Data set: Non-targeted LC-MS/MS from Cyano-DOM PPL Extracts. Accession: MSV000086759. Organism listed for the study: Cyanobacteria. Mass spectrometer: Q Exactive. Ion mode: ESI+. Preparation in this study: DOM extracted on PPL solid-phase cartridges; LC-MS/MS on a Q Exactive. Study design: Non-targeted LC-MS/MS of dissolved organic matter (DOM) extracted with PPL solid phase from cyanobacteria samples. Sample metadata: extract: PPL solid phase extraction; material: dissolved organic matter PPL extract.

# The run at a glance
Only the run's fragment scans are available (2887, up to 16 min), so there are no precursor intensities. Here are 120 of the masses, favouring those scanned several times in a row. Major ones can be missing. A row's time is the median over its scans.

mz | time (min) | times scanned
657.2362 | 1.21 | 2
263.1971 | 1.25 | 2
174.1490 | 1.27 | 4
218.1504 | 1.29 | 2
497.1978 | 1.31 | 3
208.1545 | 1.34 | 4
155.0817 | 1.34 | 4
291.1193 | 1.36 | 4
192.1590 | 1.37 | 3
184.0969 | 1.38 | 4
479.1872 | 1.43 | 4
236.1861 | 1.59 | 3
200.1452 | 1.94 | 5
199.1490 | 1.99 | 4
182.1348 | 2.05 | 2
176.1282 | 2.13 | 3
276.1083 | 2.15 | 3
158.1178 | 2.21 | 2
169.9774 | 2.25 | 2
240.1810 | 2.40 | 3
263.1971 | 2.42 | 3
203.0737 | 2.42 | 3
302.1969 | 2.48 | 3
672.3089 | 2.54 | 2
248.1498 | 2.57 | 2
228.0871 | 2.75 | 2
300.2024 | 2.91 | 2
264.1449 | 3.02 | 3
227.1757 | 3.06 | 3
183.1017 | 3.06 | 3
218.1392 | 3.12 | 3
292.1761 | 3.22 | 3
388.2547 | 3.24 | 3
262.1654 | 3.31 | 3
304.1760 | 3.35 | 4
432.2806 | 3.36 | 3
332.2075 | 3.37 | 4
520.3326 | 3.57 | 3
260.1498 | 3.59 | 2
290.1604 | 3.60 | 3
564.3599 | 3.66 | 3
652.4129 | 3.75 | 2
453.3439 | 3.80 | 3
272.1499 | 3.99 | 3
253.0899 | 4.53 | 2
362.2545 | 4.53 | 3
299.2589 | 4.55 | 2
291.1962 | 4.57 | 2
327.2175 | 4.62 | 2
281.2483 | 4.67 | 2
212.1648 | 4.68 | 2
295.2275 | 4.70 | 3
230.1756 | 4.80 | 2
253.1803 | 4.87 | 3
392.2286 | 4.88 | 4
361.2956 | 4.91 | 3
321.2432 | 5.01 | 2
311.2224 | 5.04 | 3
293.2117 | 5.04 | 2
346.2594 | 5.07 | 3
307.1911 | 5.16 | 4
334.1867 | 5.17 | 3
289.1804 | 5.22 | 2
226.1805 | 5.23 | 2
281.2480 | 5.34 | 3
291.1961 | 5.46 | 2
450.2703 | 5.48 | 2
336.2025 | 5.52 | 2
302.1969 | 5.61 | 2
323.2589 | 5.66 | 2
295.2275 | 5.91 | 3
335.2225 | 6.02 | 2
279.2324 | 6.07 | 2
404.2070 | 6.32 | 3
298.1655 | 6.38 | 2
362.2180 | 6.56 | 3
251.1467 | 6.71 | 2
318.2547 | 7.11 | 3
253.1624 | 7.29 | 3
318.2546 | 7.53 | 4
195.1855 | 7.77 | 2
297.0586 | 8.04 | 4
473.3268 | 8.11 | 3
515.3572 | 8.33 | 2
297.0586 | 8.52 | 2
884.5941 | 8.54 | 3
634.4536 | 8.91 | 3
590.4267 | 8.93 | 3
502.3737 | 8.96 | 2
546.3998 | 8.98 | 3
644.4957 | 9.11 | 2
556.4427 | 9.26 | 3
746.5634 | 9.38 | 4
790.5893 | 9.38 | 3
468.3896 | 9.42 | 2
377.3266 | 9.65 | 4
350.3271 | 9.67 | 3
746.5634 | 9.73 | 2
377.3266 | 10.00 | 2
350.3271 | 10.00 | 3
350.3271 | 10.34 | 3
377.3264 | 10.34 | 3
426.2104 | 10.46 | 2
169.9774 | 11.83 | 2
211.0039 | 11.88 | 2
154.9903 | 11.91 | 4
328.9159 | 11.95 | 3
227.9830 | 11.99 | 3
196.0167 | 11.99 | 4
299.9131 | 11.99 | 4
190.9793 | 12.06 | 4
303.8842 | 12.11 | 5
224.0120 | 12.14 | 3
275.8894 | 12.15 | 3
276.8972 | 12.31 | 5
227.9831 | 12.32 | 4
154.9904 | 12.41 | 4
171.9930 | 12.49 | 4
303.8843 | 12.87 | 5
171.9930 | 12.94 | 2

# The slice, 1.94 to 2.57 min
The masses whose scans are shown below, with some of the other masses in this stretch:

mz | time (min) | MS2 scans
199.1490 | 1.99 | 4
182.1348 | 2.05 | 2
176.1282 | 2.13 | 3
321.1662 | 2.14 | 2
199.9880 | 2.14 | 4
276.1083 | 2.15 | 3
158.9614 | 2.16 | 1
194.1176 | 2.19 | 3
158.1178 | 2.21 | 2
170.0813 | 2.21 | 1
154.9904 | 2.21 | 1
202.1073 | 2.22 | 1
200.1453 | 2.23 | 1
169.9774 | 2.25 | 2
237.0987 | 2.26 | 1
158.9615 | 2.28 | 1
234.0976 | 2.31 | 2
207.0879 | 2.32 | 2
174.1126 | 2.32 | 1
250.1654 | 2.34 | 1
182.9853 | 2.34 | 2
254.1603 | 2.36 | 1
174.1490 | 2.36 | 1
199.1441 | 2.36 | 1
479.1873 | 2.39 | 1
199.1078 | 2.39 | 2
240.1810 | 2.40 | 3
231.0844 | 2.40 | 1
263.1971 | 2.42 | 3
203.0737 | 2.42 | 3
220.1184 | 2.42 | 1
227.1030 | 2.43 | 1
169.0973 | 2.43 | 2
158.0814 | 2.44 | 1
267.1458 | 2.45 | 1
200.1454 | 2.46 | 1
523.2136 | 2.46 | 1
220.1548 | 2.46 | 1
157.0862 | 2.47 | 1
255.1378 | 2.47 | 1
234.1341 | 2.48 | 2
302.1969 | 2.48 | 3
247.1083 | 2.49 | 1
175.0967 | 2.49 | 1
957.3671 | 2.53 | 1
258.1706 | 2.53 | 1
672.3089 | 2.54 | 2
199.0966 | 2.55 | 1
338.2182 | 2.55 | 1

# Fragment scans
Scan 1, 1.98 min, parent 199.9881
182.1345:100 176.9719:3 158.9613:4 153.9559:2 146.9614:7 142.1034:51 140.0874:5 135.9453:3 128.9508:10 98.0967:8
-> Likely inorganic or metal-containing ion. Confidence 0.80.

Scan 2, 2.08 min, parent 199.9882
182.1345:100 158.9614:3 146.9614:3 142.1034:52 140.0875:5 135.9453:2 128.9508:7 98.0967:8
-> Likely inorganic or metal-containing ion. Confidence 0.80.

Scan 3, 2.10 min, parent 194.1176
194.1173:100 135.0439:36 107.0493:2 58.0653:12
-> [M]+ of C11H16NO2; a weak lead is (4-carboxyphenyl)methyl-trimethylazanium, C[N+](C)(C)Cc1ccc(C(=O)O)cc1 or something close to it. Confidence 0.52.
Possible structures for C11H16NO2 [M]+ (probability):
0.35 (4-carboxyphenyl)methyl-trimethylazanium, C[N+](C)(C)Cc1ccc(C(=O)O)cc1
0.06 (3-carboxyphenyl)methyl-trimethylazanium, C[N+](C)(C)Cc1cccc(C(=O)O)c1
0.59 none of these
Assigned peaks:
58.0653 C3H8N+ loss of C8H8O2
107.0493 C7H7O+ loss of C4H9NO
135.0439 C8H7O2+ loss of C3H9N
194.1173 C11H16NO2+ precursor

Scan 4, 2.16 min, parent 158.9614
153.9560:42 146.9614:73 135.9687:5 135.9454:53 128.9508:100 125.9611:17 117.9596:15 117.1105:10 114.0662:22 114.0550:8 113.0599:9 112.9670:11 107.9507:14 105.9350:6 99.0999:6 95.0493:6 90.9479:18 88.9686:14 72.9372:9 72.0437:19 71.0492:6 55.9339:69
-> Likely salt cluster ion. Confidence 0.80.

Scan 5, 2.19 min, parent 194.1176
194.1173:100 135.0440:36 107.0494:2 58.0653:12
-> [M]+ of C11H16NO2; a weak lead is (4-carboxyphenyl)methyl-trimethylazanium, C[N+](C)(C)Cc1ccc(C(=O)O)cc1 or something close to it. Confidence 0.52.
Possible structures for C11H16NO2 [M]+ (probability):
0.35 (4-carboxyphenyl)methyl-trimethylazanium, C[N+](C)(C)Cc1ccc(C(=O)O)cc1
0.06 (3-carboxyphenyl)methyl-trimethylazanium, C[N+](C)(C)Cc1cccc(C(=O)O)c1
0.59 none of these
Assigned peaks:
58.0653 C3H8N+ loss of C8H8O2
107.0494 C7H7O+ loss of C4H9NO
135.0440 C8H7O2+ loss of C3H9N
194.1173 C11H16NO2+ precursor

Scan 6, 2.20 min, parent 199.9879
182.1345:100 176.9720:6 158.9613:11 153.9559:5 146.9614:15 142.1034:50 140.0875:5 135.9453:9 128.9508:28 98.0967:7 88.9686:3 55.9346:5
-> Likely inorganic or metal-containing ion. Confidence 0.80.

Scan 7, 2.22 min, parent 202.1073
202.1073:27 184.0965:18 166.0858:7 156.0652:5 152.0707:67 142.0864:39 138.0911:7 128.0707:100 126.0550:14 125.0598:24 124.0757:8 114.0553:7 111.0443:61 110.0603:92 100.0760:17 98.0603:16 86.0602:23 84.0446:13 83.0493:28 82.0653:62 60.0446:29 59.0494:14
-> Ion formula C9H16NO4+; adduct and structure open. Confidence 0.99.
Assigned peaks:
59.0494 C3H7O+ loss of C6H9NO3
60.0446 C2H6NO+ loss of C7H10O3
82.0653 C5H8N+ loss of C4H8O4
83.0493 C5H7O+ loss of C4H9NO3
84.0446 C4H6NO+ loss of C5H10O3
86.0602 C4H8NO+ loss of C5H8O3
98.0603 C5H8NO+ loss of C4H8O3
100.0760 C5H10NO+ loss of C4H6O3
110.0603 C6H8NO+ loss of C3H8O3
111.0443 C6H7O2+ loss of C3H9NO2
114.0553 C5H8NO2+ loss of C4H8O2
124.0757 C7H10NO+ loss of C2H6O3
125.0598 C7H9O2+ loss of C2H7NO2
126.0550 C6H8NO2+ loss of C3H8O2
128.0707 C6H10NO2+ loss of C3H6O2
138.0911 C8H12NO+ loss of CH2O2 + H2O
142.0864 C7H12NO2+ loss of C2H4O2
152.0707 C8H10NO2+
156.0652 C7H10NO3+ loss of C2H6O
166.0858 C9H12NO2+ loss of 2 H2O
184.0965 C9H14NO3+ loss of H2O
202.1073 C9H16NO4+ precursor

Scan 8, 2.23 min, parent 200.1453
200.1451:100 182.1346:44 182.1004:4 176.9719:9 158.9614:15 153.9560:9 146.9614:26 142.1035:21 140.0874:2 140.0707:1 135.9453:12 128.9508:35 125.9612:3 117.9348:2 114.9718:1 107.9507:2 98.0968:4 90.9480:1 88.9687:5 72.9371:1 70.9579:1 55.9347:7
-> Mass differences fit H2O to 182.1346. Small ions: 98.0968 C6H12N+.

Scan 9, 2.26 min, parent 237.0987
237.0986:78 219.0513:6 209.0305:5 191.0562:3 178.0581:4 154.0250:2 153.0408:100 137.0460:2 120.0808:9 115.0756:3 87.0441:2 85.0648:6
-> Likely formula C10H12N4O3 ([M+H]+, ion C10H13N4O3+). Confidence 0.72. Likely class: Imidazopyrimidines.
Assigned peaks:
85.0648 C5H9O+ loss of C5H4N4O2
120.0808 C8H10N+ loss of C2H3N3O3
153.0408 C5H5N4O2+ loss of C5H8O
237.0986 C10H13N4O3+ precursor

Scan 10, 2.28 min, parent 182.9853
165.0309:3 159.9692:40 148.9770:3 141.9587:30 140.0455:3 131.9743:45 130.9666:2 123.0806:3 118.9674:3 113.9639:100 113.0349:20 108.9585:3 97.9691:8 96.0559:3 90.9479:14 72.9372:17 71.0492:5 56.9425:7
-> Likely inorganic or metal-containing ion. Confidence 0.80.

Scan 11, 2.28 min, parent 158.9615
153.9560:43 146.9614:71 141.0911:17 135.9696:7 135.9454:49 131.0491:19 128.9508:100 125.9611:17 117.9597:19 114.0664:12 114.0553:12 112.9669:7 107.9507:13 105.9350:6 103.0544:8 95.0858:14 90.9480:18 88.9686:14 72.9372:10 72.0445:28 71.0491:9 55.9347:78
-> Likely salt cluster ion. Confidence 0.80.

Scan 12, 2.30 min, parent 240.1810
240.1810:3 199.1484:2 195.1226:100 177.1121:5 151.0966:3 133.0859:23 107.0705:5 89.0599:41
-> Likely 3,6,9,12-Tetraoxatetradecan-1-ol, CCOCCOCCOCCOCCO (C10H22O5, [M+NH4]+). Confidence 0.73. Likely class: Organooxygen compounds.
Possible structures for C10H22O5 [M+NH4]+ (probability):
0.73 3,6,9,12-Tetraoxatetradecan-1-ol, CCOCCOCCOCCOCCO
0.27 none of these
Assigned peaks:
89.0599 C4H9O2+
107.0705 C4H11O3+ loss of C6H15NO2
177.1121 C8H17O4+
195.1226 C8H19O5+ loss of C2H7N
240.1810 C10H26NO5+ precursor

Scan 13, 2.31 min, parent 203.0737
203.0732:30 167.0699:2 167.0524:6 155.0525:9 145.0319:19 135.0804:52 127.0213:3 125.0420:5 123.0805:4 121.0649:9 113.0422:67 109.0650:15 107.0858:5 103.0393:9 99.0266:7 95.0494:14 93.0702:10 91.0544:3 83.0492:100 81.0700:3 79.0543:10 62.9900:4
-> Tentative formulas, best first: C9H15O3S+ 0.89. Assuming C9H15O3S+: assigned ions: 167.0524 C9H11OS+, 155.0525 C8H11OS+, 145.0319 C6H9O2S+, 135.0804 C9H11O+, 125.0420 C7H9S+, 123.0805 C8H11O+, 121.0649 C8H9O+, 113.0422 C6H9S+, 109.0650 C7H9O+, 107.0858 C8H11+, 103.0393 C4H7O3+, 99.0266 C5H7S+, 95.0494 C6H7O+, 93.0702 C7H9+, 83.0492 C5H7O+, 79.0543 C6H7+.

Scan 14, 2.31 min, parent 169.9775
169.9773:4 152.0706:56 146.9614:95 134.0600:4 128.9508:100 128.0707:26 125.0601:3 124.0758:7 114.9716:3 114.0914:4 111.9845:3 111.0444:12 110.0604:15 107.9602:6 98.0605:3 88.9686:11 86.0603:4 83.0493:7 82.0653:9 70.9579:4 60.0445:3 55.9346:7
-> Reads as iron adduct ion (FeC4H6N2O2+). Confidence 0.73.

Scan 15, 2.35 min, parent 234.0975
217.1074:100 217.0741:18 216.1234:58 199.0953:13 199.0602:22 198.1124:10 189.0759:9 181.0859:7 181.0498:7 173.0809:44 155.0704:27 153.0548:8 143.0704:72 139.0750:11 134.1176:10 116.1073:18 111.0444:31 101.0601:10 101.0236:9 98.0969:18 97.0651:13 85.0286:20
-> Ion formula C9H16NO6+; adduct and structure open. Confidence 0.98.
Assigned peaks:
85.0286 C4H5O2+ loss of C5H11NO4
97.0651 C6H9O+ loss of C3H7NO5
101.0236 C4H5O3+ loss of C5H11NO3
101.0601 C5H9O2+ loss of C4H7NO4
111.0444 C6H7O2+ loss of C3H9NO4
139.0750 C8H11O2+ loss of CH5NO4
143.0704 C7H11O3+ loss of C2H5NO3
153.0548 C8H9O3+
155.0704 C8H11O3+ loss of CH5NO3
173.0809 C8H13O4+ loss of CH3NO2
181.0498 C9H9O4+ loss of 2 H2O + NH3
189.0759 C8H13O5+ loss of CH3NO
199.0602 C9H11O5+ loss of H2O + NH3

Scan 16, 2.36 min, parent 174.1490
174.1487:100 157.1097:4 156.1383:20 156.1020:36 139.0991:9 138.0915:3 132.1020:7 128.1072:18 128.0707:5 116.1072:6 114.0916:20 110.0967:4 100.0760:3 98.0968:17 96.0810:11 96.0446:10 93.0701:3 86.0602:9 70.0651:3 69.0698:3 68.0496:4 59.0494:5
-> Likely formula C9H19NO2 ([M+H]+, ion C9H20NO2+). Confidence 0.94.
Assigned peaks:
59.0494 C3H7O+ loss of C6H13NO
68.0496 C4H6N+
69.0698 C5H9+ loss of C4H11NO2
70.0651 C4H8N+ loss of C5H12O2
86.0602 C4H8NO+ loss of C5H12O
93.0701 C7H9+
96.0810 C6H10N+
98.0968 C6H12N+ loss of C3H8O2
100.0760 C5H10NO+ loss of C4H10O
110.0967 C7H12N+
114.0916 C6H12NO+ loss of C3H8O
116.1072 C6H14NO+ loss of C3H6O
128.1072 C7H14NO+ loss of C2H6O
132.1020 C6H14NO2+ loss of C3H6
156.1383 C9H18NO+ loss of H2O
174.1487 C9H20NO2+ precursor

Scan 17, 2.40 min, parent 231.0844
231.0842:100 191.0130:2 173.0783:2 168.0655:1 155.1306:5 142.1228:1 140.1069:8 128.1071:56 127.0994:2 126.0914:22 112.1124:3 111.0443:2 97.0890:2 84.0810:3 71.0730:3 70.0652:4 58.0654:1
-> Best ion formula, uncertain: C8H16NaO6+. This ion alone may not settle the call.

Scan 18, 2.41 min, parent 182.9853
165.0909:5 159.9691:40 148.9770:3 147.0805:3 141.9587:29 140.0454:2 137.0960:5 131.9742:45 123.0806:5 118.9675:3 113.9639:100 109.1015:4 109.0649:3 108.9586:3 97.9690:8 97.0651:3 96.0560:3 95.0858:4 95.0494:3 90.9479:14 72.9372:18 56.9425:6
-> Likely inorganic or metal-containing ion. Confidence 0.80.

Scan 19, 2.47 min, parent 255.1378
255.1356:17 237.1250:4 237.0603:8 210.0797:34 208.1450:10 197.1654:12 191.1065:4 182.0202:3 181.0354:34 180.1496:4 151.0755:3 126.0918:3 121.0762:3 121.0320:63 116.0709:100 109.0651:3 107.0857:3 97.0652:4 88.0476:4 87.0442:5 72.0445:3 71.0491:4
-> Mass differences fit C2H7N to 210.0797.

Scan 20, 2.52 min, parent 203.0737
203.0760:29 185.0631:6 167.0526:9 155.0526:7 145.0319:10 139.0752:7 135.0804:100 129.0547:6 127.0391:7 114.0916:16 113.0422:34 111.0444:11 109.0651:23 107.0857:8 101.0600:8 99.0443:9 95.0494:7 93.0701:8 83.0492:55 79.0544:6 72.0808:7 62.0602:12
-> Small ions: 129.0547 C6H9O3+, 127.0391 C6H7O3+, 111.0444 C6H7O2+, 109.0651 C7H9O+, 107.0857 C8H11+, 101.0600 C5H9O2+, 99.0443 C5H7O2+, 95.0494 C6H7O+, 93.0701 C7H9+, 83.0492 C5H7O+, 79.0544 C6H7+.

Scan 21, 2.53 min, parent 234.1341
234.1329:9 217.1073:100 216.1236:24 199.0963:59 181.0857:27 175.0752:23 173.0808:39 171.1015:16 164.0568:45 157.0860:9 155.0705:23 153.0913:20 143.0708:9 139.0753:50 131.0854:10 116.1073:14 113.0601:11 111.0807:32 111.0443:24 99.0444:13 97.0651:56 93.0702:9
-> Ion formula C10H20NO5+; adduct and structure open. Confidence 1.00.
Assigned peaks:
93.0702 C7H9+
97.0651 C6H9O+ loss of C4H11NO4
99.0444 C5H7O2+ loss of C5H13NO3
111.0443 C6H7O2+
111.0807 C7H11O+ loss of C3H9NO4
113.0601 C6H9O2+ loss of C4H11NO3
139.0753 C8H11O2+
143.0708 C7H11O3+ loss of C3H9NO2
153.0913 C9H13O2+
155.0705 C8H11O3+
157.0860 C8H13O3+ loss of C2H7NO2
171.1015 C9H15O3+ loss of CH5NO2
173.0808 C8H13O4+ loss of C2H7NO
181.0857 C10H13O3+ loss of 2 H2O + NH3
199.0963 C10H15O4+ loss of H2O + NH3
216.1236 C10H18NO4+ loss of H2O
217.1073 C10H17O5+ loss of NH3
234.1329 C10H20NO5+ precursor

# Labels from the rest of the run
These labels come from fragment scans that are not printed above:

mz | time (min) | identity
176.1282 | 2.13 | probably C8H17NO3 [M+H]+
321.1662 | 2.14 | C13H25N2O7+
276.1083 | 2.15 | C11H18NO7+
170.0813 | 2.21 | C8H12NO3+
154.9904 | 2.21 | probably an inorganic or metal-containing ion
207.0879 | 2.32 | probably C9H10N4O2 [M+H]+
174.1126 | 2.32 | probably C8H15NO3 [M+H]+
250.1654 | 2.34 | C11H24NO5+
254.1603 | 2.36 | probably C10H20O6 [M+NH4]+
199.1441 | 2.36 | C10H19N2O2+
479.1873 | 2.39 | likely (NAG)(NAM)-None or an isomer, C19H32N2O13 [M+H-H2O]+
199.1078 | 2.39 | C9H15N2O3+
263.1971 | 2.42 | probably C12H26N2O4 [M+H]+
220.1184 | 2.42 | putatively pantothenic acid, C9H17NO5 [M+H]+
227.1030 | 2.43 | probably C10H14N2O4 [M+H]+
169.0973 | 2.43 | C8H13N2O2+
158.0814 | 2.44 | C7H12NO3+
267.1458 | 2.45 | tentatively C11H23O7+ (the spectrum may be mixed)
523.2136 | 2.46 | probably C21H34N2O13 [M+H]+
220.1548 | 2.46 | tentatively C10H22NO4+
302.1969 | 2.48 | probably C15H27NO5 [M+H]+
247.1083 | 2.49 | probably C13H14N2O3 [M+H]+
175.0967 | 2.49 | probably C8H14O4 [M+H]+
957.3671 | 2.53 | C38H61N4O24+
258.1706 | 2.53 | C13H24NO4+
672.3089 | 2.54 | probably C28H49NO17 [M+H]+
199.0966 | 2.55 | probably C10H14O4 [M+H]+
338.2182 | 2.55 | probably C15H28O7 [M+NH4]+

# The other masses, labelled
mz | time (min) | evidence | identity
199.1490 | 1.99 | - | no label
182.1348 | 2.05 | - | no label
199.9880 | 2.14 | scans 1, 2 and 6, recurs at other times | probably an inorganic or metal-containing ion (perhaps background, or a peak's tail)
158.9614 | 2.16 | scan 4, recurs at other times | probably a salt cluster ion (perhaps background, or a peak's tail)
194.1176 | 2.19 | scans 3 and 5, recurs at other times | tentatively (4-carboxyphenyl)methyl-trimethylazanium or an isomer, C11H16NO2 [M]+, usually a lab contaminant (perhaps background, or a peak's tail)
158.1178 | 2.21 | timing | probably [M+H-H2O]+ of the molecule that gives 176.1282 (C8H17NO3)
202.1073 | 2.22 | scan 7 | C9H16NO4+
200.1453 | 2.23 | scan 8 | no label
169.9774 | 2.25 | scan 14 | probably an iron adduct ion
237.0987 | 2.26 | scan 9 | probably C10H12N4O3 [M+H]+
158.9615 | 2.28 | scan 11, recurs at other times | probably a salt cluster ion (perhaps background, or a peak's tail)
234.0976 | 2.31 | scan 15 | C9H16NO6+
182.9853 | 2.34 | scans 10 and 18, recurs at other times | probably an inorganic or metal-containing ion (perhaps background, or a peak's tail)
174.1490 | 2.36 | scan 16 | probably C9H19NO2 [M+H]+
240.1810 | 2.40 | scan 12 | likely 3,6,9,12-Tetraoxatetradecan-1-ol, C10H22O5 [M+NH4]+, usually a lab contaminant
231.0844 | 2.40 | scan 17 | tentatively C8H16NaO6+
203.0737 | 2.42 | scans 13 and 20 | no label
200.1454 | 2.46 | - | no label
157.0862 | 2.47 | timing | probably [M+H-H2O]+ of the molecule that gives 175.0967 (C8H14O4)
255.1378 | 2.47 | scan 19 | no label
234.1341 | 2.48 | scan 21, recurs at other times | C10H20NO5+ (perhaps background, or a peak's tail)

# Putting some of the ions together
- At 2.13 min, 2 masses probably come from one molecule, C8H17NO3: 176.1282 [M+H]+ and 158.1178 [M+H-H2O]+.
- At 2.49 min, 2 masses probably come from one molecule, C8H14O4: 175.0967 [M+H]+ and 157.0862 [M+H-H2O]+.